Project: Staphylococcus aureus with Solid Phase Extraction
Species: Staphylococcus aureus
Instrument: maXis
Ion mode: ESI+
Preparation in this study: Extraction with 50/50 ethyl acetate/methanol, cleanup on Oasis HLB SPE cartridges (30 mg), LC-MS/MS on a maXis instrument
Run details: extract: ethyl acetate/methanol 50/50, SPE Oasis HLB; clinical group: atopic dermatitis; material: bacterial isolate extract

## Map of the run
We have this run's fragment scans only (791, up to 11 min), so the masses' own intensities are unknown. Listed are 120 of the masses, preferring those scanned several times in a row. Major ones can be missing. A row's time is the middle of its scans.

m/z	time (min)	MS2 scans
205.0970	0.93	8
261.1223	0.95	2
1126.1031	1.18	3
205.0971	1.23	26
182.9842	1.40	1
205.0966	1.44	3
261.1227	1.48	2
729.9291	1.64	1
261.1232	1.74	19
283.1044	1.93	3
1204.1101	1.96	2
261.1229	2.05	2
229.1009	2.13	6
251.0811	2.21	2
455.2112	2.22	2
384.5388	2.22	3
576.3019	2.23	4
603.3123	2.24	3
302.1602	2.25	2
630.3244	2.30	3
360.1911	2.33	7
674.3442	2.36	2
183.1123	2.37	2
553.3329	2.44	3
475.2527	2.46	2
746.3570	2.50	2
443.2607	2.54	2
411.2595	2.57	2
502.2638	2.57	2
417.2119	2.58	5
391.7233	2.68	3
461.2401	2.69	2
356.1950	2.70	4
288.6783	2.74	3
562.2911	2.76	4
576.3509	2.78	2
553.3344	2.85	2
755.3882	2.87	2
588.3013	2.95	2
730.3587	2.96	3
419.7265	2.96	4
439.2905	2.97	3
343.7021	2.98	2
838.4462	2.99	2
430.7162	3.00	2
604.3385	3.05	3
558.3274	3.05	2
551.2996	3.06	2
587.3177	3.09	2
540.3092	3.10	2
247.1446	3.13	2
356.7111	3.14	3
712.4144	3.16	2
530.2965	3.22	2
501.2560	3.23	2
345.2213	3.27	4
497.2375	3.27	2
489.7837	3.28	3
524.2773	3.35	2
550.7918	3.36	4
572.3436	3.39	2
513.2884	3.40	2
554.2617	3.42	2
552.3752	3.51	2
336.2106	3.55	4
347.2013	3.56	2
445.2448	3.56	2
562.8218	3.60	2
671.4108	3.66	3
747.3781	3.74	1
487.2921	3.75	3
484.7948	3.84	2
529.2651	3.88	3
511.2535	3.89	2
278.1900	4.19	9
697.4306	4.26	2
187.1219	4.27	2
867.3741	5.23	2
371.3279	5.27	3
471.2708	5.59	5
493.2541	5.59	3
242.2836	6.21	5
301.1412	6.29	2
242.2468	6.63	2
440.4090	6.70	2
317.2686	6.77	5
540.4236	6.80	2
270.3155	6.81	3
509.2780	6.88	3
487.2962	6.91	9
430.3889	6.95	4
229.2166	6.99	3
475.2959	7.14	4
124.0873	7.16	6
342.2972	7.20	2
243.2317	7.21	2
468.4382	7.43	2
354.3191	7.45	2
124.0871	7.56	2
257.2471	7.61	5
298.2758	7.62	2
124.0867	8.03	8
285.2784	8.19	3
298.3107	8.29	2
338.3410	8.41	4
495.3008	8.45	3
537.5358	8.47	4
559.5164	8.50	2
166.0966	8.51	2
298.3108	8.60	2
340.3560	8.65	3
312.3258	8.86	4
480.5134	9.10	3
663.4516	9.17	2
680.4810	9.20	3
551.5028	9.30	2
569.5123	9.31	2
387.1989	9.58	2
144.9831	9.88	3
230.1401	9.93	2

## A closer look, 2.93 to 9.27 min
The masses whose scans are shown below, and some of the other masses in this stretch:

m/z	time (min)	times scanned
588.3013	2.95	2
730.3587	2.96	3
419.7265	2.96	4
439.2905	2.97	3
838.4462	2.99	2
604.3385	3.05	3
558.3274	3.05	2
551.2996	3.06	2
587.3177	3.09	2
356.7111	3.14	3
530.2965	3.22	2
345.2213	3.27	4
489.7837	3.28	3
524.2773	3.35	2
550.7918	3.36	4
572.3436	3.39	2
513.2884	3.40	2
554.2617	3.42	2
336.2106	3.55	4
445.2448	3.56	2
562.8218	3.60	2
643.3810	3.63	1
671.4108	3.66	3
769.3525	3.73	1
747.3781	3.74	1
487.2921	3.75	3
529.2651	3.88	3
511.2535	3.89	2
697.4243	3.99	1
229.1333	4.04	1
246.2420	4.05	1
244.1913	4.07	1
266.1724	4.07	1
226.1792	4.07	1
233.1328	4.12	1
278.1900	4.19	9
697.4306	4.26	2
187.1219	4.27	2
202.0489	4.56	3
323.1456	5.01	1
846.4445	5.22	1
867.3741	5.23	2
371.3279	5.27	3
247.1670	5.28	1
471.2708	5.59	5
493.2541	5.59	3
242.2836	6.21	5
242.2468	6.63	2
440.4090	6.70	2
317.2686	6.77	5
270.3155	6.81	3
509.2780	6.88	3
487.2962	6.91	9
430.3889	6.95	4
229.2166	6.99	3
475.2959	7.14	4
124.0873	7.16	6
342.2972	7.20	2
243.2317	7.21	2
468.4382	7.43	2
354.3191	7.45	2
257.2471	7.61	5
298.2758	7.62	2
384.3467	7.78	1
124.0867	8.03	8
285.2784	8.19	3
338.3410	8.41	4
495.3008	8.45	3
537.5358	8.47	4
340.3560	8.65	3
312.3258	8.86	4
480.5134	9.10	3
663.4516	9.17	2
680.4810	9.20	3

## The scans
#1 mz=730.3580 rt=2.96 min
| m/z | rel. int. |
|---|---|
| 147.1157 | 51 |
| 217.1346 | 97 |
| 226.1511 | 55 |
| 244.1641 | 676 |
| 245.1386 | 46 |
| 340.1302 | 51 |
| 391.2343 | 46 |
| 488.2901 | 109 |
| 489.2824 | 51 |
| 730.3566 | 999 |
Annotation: Likely formula C35H51N7O8S ([M+H]+, ion C35H52N7O8S+). Confidence 0.91. Likely class: Polypeptides.
Chance of each structure for C35H51N7O8S [M+H]+: CSCCC(NC(=O)C1CCC(=O)N1)C(=O)N1CCCC1C(=O)NC(Cc1ccccc1)C(=O)N1CCCC1C(=O)NC(CCCCN)C(=O)O (in silico), p=22%; something else, p=78%
Fragment ions: 147.1157 = C11H15+; 226.1511 = C6H20N5O4+; 244.1641 = C11H22N3O3+; 730.3566 = C35H52N7O8S+ precursor

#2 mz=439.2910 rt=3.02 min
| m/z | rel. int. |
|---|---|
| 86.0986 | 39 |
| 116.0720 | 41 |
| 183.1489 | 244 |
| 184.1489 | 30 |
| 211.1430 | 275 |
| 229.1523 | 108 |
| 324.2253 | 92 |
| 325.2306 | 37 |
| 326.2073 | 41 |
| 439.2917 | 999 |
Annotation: Likely formula C22H38N4O5 ([M+H]+, ion C22H39N4O5+). Confidence 0.95. Likely class: Polypeptides.
Chance of each structure for C22H38N4O5 [M+H]+: CC(C)CC(N)C(=O)N1CCCC1C(=O)NC(CC(C)C)C(=O)N1CCCC1C(=O)O (in silico), p=7%; CCC(C)C(N)C(=O)N1CCCC1C(=O)NC(CC(C)C)C(=O)N1CCCC1C(=O)O (in silico), p=4%; CCC(C)C(NC(=O)C1CCCN1C(=O)C(N)CC(C)C)C(=O)N1CCCC1C(=O)O (in silico), p=3%; something else, p=86%
Fragment ions: 183.1489 = C10H19N2O+; 211.1430 = C11H19N2O2+; 229.1523 = C11H21N2O3+; 324.2253 = C17H30N3O3+ loss of C5H9NO2; 439.2917 = C22H39N4O5+ precursor

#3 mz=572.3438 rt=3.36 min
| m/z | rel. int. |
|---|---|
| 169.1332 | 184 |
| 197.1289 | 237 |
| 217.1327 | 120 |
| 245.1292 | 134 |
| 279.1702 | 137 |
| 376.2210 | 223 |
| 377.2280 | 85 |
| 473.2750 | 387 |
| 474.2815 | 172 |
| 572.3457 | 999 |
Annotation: Likely formula C30H45N5O6 ([M+H]+, ion C30H46N5O6+). Confidence 0.97. Likely class: Polypeptides.
Chance of each structure for C30H45N5O6 [M+H]+: CC(C)CC(NC(=O)C(Cc1ccccc1)NC(=O)C1CCCN1C(=O)C1CCCN1C(=O)C(N)C(C)C)C(=O)O, p=45%; CCC(C)C(NC(=O)C(Cc1ccccc1)NC(=O)C1CCCN1C(=O)C1CCCN1C(=O)C(N)C(C)C)C(=O)O (in silico), p=4%; something else, p=51%
Fragment ions: 169.1332 = C9H17N2O+; 197.1289 = C10H17N2O2+; 217.1327 = C13H17N2O+; 473.2750 = C25H37N4O5+ loss of C5H9NO; 572.3457 = C30H46N5O6+ precursor

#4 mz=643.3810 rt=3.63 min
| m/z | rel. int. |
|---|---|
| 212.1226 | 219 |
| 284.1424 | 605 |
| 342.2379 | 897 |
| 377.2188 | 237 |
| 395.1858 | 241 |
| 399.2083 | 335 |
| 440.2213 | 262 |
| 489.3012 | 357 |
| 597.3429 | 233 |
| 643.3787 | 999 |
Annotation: Best ion formula, uncertain: C33H51N6O7+. The call may need more than this one scan. Confidence 0.60.
Fragment ions: 212.1226 = C6H18N3O5+; 395.1858 = C24H27O5+; 440.2213 = C24H30N3O5+; 597.3429 = C31H45N6O6+ loss of C2H6O; 643.3787 = C33H51N6O7+ precursor

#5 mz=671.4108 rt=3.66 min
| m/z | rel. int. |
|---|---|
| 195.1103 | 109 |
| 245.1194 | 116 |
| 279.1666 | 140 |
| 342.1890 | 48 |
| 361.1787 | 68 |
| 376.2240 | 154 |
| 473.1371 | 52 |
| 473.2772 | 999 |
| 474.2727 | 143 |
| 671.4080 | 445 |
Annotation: [M+H]+ of C35H54N6O7; a weak lead is CC(C)CC(NC(=O)C(Cc1ccccc1)NC(=O)C1CCCN1C(=O)C1CCCN1C(=O)C(NC(=O)C(N)C(C)C)C(C)C)C(=O)O or something close to it. Confidence 0.53. Likely class: Polypeptides. This scan alone may not settle the call.
Fragment ions: 473.2772 = C25H37N4O5+ loss of C10H18N2O2; 474.2727 = C24H36N5O5+ loss of C11H19NO2; 671.4080 = C35H55N6O7+ precursor

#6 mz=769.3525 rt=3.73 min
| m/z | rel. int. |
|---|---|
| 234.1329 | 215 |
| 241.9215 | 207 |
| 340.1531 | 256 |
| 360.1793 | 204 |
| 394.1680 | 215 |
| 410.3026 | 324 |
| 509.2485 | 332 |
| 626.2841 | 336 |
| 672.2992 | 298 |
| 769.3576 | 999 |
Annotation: Likely formula C39H50N6O9 ([M+Na]+, ion C39H50N6NaO9+). This ion alone may not settle the call. Confidence 0.77.

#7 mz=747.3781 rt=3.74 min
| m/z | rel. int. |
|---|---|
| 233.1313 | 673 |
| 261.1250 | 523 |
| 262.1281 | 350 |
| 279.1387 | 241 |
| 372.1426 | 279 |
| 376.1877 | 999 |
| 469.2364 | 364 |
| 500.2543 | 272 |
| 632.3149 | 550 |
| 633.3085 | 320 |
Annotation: Best ion formula, uncertain: C39H51N6O9+. This scan alone may not settle the call. Confidence 0.66.
Chance of each structure for C39H50N6O9 [M+H]+: CC(C)CC(NC(=O)C(Cc1ccccc1)NC(=O)C1CCC(=O)N1)C(=O)N1CCCC1C(=O)NC(Cc1ccc(O)cc1)C(=O)N1CCCC1C(=O)O (in silico), p=11%; something else, p=89%
Fragment ions: 233.1313 = C18H17+

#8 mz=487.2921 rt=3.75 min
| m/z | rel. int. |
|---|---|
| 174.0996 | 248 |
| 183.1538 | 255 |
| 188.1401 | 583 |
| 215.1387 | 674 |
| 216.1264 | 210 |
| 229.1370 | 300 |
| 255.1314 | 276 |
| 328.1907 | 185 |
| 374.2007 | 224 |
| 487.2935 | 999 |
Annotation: Likely formula C26H38N4O5 ([M+H]+, ion C26H39N4O5+). This scan alone may not settle the call. Confidence 0.73.
Fragment ions: 215.1387 = C10H19N2O3+; 255.1314 = C12H19N2O4+; 328.1907 = C20H26NO3+ loss of C6H13N3O2; 487.2935 = C26H39N4O5+ precursor

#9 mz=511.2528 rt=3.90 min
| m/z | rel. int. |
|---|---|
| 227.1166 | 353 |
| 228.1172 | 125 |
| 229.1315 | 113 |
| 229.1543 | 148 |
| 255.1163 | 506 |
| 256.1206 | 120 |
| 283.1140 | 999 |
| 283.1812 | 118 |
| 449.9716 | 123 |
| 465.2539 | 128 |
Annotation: Likely formula C27H34N4O6 ([M+H]+, ion C27H35N4O6+). This scan alone may not settle the call. Confidence 0.90.
Fragment ions: 227.1166 = C14H15N2O+; 229.1315 = C14H17N2O+; 229.1543 = C11H21N2O3+; 255.1163 = C20H15+; 283.1140 = C14H19O6+; 283.1812 = C18H23N2O+

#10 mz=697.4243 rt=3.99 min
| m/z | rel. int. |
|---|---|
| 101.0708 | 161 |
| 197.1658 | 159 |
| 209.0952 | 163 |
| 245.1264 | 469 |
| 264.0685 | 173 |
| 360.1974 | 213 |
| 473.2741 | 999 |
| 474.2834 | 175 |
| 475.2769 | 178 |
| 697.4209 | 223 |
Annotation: Fragments with one fitting formula: 101.0708 C4H9N2O+.

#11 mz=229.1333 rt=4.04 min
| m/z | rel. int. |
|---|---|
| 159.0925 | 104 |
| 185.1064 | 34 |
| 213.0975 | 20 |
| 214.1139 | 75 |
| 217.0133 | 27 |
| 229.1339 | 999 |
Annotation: Likely formula C14H16N2O ([M+H]+, ion C14H17N2O+). Confidence 0.90.
Chance of each structure for C14H16N2O [M+H]+: 7-methoxy-1,2,3,4-tetrahydroacridin-9-amine, COc1ccc2nc3c(c(N)c2c1)CCCC3, p=44%; something else, p=56%
Fragment ions: 159.0925 = C10H11N2+ loss of C4H6O; 185.1064 = C12H13N2+ loss of C2H4O; 229.1339 = C14H17N2O+ precursor

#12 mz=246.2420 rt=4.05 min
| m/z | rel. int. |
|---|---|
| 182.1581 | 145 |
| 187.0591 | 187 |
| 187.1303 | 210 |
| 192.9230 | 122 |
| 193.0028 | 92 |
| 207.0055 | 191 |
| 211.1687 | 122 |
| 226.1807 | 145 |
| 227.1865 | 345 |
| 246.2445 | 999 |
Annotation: Best ion formula, uncertain: C14H32NO2+. This scan alone may not settle the call. Some main peaks are unassigned, so the spectrum may be mixed.

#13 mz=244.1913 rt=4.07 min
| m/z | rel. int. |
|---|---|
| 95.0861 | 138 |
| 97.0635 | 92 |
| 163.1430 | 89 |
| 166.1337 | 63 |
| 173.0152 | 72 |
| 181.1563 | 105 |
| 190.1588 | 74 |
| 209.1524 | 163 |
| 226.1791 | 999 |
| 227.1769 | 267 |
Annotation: Likely formula C13H25NO3 ([M+H]+, ion C13H26NO3+). Confidence 0.95.
Fragment ions: 95.0861 = C7H11+ loss of C6H15NO3; 97.0635 = C6H9O+ loss of C7H17NO2; 181.1563 = C12H21O+ loss of CH5NO2; 190.1588 = C13H20N+ loss of 3 H2O; 209.1524 = C13H21O2+ loss of H2O + NH3; 226.1791 = C13H24NO2+ loss of H2O

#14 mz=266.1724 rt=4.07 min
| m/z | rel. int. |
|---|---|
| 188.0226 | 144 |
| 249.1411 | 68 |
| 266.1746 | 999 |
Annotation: Appears at about the same time as scan 13, and the two masses fit one molecule, C13H25NO3, as [M+H]+ there and [M+Na]+ here. So this ion is probably C13H25NNaO3+.

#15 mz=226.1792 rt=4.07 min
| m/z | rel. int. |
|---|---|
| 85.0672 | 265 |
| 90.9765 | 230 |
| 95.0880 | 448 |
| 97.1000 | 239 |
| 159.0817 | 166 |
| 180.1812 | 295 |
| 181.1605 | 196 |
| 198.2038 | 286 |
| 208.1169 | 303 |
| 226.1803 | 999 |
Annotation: Best ion formula, uncertain: C13H24NO2+. This ion alone may not settle the call. Some main peaks are unassigned, so the spectrum may be mixed.

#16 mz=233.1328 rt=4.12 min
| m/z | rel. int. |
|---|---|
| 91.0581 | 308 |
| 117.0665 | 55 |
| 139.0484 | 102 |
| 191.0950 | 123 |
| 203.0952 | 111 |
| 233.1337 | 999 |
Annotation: Composition C18H17+; not identified further. This scan alone may not settle the call.

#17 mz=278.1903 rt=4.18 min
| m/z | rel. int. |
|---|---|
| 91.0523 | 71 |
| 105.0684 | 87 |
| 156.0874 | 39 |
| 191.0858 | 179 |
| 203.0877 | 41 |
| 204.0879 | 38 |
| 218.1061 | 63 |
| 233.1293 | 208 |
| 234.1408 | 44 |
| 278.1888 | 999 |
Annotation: Composition C20H24N+; not identified further. Confidence 1.00.
Fragment ions: 91.0523 = C7H7+ loss of C13H17N; 105.0684 = C8H9+ loss of C12H15N; 191.0858 = C15H11+ loss of C5H13N; 233.1293 = C18H17+ loss of C2H7N; 278.1888 = C20H24N+ precursor

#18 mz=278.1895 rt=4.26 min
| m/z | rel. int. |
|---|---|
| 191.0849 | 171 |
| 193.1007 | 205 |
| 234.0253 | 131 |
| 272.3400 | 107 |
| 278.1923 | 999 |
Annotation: Composition C20H24N+; not identified further. Confidence 1.00.
Fragment ions: 191.0849 = C15H11+ loss of C5H13N; 193.1007 = C15H13+ loss of C5H11N; 278.1923 = C20H24N+ precursor

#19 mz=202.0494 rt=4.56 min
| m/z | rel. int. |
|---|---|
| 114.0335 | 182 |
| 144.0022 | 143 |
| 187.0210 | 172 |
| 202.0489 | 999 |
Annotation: Best ion formula, uncertain: C11H8NO3+.

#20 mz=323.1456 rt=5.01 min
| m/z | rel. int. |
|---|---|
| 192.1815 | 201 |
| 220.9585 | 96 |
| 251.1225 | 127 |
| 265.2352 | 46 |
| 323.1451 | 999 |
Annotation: Best ion formula, uncertain: C15H24NaO6+. This scan alone may not settle the call.

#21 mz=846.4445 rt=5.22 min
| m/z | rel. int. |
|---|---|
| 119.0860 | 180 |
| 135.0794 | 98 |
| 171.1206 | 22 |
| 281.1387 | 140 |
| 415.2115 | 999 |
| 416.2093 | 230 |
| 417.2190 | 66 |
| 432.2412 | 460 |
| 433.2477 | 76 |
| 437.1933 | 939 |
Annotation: Best ion formula, uncertain: C48H64NO12+. This ion alone may not settle the call. Confidence 0.69.
Fragment ions: 119.0860 = C9H11+; 135.0794 = C9H11O+; 281.1387 = C15H21O5+; 417.2190 = C31H29O+; 433.2477 = C32H33O+

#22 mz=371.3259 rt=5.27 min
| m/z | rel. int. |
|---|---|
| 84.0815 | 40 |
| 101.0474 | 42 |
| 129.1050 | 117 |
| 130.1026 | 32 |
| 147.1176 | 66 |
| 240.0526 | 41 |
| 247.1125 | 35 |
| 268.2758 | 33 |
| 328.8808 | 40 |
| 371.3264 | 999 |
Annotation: Best ion formula, uncertain: C21H43N2O3+.

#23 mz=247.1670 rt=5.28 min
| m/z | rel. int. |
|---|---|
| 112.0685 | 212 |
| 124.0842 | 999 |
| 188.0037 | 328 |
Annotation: Best ion formula, uncertain: C16H23O2+. This scan alone may not settle the call. Some main peaks are unassigned, so the spectrum may be mixed.

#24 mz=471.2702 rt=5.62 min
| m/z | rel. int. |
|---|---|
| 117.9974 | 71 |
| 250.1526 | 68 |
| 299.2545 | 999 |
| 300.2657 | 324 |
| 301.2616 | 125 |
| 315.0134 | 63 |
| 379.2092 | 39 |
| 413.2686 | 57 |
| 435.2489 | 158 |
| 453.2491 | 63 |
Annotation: [M+H]+ of LPG 15:0, C21H43O9P. Confidence 0.91.
Fragment ions: 299.2545 = C18H35O3+ loss of C3H9O6P; 435.2489 = C21H40O7P+ loss of 2 H2O

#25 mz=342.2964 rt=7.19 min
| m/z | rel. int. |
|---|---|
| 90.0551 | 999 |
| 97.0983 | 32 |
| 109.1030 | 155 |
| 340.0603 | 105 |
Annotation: Composition C20H40NO3+; not identified further. Confidence 0.99.
Fragment ions: 90.0551 = C3H8NO2+

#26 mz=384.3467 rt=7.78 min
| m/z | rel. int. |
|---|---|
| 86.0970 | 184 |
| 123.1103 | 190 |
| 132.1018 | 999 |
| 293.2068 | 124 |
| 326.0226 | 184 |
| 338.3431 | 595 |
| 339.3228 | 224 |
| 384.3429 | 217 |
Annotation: Likely formula C23H45NO3 ([M+H]+, ion C23H46NO3+). Confidence 0.93. Likely class: Carboxylic acids and derivatives.
Fragment ions: 86.0970 = C5H12N+; 132.1018 = C6H14NO2+; 338.3431 = C22H44NO+ loss of CH2O2; 339.3228 = C22H43O2+ loss of CH3NO; 384.3429 = C23H46NO3+ precursor

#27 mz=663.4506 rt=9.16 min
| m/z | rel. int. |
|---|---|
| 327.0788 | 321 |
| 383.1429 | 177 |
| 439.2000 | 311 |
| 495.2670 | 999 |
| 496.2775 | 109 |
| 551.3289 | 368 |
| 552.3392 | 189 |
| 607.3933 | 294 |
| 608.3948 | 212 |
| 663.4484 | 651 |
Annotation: Composition C42H64O4P+; not identified further. Confidence 0.99. Likely class: Organic phosphoric acids and derivatives.
Fragment ions: 383.1429 = C22H24O4P+; 439.2000 = C26H32O4P+; 495.2670 = C30H40O4P+ loss of C12H24; 551.3289 = C34H48O4P+ loss of C8H16; 607.3933 = C38H56O4P+ loss of C4H8; 663.4484 = C42H64O4P+ precursor

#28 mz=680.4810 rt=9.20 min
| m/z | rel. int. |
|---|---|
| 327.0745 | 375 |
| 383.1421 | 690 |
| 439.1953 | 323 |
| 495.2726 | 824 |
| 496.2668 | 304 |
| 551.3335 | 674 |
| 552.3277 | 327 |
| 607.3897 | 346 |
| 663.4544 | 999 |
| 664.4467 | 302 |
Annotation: Composition C42H67NO4P+; not identified further. Confidence 0.94. Likely class: Organic phosphoric acids and derivatives.
Fragment ions: 327.0745 = C18H16O4P+; 383.1421 = C22H24O4P+; 552.3277 = C33H47NO4P+ loss of C9H20; 607.3897 = C38H56O4P+ loss of C4H11N; 663.4544 = C42H64O4P+ loss of NH3; 664.4467 = C41H63NO4P+ loss of CH4

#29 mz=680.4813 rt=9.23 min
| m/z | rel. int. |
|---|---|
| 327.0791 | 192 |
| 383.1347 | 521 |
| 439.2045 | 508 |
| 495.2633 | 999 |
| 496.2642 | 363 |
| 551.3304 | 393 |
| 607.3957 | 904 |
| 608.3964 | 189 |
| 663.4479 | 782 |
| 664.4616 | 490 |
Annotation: Composition C42H67NO4P+; not identified further. Confidence 0.94. Likely class: Organic phosphoric acids and derivatives.
Fragment ions: 439.2045 = C26H32O4P+; 495.2633 = C30H40O4P+ loss of C12H27N; 551.3304 = C34H48O4P+ loss of C8H19N; 607.3957 = C38H56O4P+ loss of C4H11N; 663.4479 = C42H64O4P+ loss of NH3

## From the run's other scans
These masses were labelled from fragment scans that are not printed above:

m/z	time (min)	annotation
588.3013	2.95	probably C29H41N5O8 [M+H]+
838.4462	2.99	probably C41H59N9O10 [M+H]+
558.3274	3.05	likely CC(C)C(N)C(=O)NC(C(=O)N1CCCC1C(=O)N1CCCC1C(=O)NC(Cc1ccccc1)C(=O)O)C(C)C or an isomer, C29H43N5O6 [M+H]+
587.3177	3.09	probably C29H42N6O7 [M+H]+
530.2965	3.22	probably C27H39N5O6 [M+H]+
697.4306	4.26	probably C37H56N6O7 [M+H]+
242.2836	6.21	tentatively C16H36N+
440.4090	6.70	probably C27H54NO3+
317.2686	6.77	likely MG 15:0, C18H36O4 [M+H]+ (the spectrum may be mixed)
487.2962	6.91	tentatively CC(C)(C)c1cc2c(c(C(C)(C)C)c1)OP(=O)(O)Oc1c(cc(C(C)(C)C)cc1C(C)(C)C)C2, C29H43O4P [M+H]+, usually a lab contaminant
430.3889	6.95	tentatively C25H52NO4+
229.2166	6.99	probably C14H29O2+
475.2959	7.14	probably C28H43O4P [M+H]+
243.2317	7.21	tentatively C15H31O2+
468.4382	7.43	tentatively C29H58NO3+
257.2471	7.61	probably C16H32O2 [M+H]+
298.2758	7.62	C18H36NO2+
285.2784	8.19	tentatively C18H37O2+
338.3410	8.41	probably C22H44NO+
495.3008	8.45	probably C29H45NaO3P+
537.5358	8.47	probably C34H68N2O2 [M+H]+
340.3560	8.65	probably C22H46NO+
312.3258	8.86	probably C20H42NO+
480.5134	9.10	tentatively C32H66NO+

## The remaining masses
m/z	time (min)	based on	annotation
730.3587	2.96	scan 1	probably C35H51N7O8S [M+H]+
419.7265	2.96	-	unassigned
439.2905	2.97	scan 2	probably C22H38N4O5 [M+H]+
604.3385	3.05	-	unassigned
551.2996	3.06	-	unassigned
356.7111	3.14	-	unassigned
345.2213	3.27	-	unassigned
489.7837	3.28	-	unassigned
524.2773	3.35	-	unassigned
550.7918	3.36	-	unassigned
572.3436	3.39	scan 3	probably C30H45N5O6 [M+H]+
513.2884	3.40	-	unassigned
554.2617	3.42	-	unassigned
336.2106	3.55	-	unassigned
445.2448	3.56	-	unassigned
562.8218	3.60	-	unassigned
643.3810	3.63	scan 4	tentatively C33H51N6O7+
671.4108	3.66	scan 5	tentatively CC(C)CC(NC(=O)C(Cc1ccccc1)NC(=O)C1CCCN1C(=O)C1CCCN1C(=O)C(NC(=O)C(N)C(C)C)C(C)C)C(=O)O or an isomer, C35H54N6O7 [M+H]+
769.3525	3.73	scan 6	probably C39H50N6O9 [M+Na]+
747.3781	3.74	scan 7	tentatively C39H51N6O9+
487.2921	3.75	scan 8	probably C26H38N4O5 [M+H]+
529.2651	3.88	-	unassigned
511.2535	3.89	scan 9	probably C27H34N4O6 [M+H]+
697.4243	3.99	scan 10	unassigned
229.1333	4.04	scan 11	probably C14H16N2O [M+H]+
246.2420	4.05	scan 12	tentatively C14H32NO2+ (the spectrum may be mixed)
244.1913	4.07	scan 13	probably C13H25NO3 [M+H]+
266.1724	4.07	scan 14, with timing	probably [M+Na]+ of the molecule that gives 244.1913 (C13H25NO3)
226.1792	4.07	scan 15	tentatively C13H24NO2+ (the spectrum may be mixed)
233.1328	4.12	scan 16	probably C18H17+
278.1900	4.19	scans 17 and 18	C20H24N+
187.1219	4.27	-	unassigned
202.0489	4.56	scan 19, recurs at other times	tentatively C11H8NO3+ (perhaps background, or a peak's tail)
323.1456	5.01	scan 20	tentatively C15H24NaO6+
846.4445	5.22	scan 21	tentatively C48H64NO12+
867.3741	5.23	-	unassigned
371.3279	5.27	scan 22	tentatively C21H43N2O3+
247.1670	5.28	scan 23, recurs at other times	tentatively C16H23O2+ (the spectrum may be mixed) (perhaps background, or a peak's tail)
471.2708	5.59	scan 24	LPG 15:0, C21H43O9P [M+H]+
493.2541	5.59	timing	probably [M+Na]+ of the molecule that gives 471.2708 (LPG 15:0)
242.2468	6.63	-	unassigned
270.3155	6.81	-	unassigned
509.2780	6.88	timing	probably [M+Na]+ of the molecule that gives 487.2962 (C29H43O4P), usually a lab contaminant
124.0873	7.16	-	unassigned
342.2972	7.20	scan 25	C20H40NO3+
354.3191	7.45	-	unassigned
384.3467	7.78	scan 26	probably C23H45NO3 [M+H]+
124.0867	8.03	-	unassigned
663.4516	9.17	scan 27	C42H64O4P+
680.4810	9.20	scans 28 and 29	C42H67NO4P+

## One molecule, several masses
- At 4.07 min, 2 masses probably come from one molecule, C13H25NO3: 244.1913 [M+H]+ and 266.1724 [M+Na]+.
- At 5.59 min, 2 masses probably come from one molecule, LPG 15:0 (C21H43O9P): 471.2708 [M+H]+ and 493.2541 [M+Na]+.
- At 6.91 min, 2 masses probably come from one molecule, tentatively CC(C)(C)c1cc2c(c(C(C)(C)C)c1)OP(=O)(O)Oc1c(cc(C(C)(C)C)cc1C(C)(C)C)C2 (C29H43O4P), usually a lab contaminant: 487.2962 [M+H]+ and 509.2780 [M+Na]+.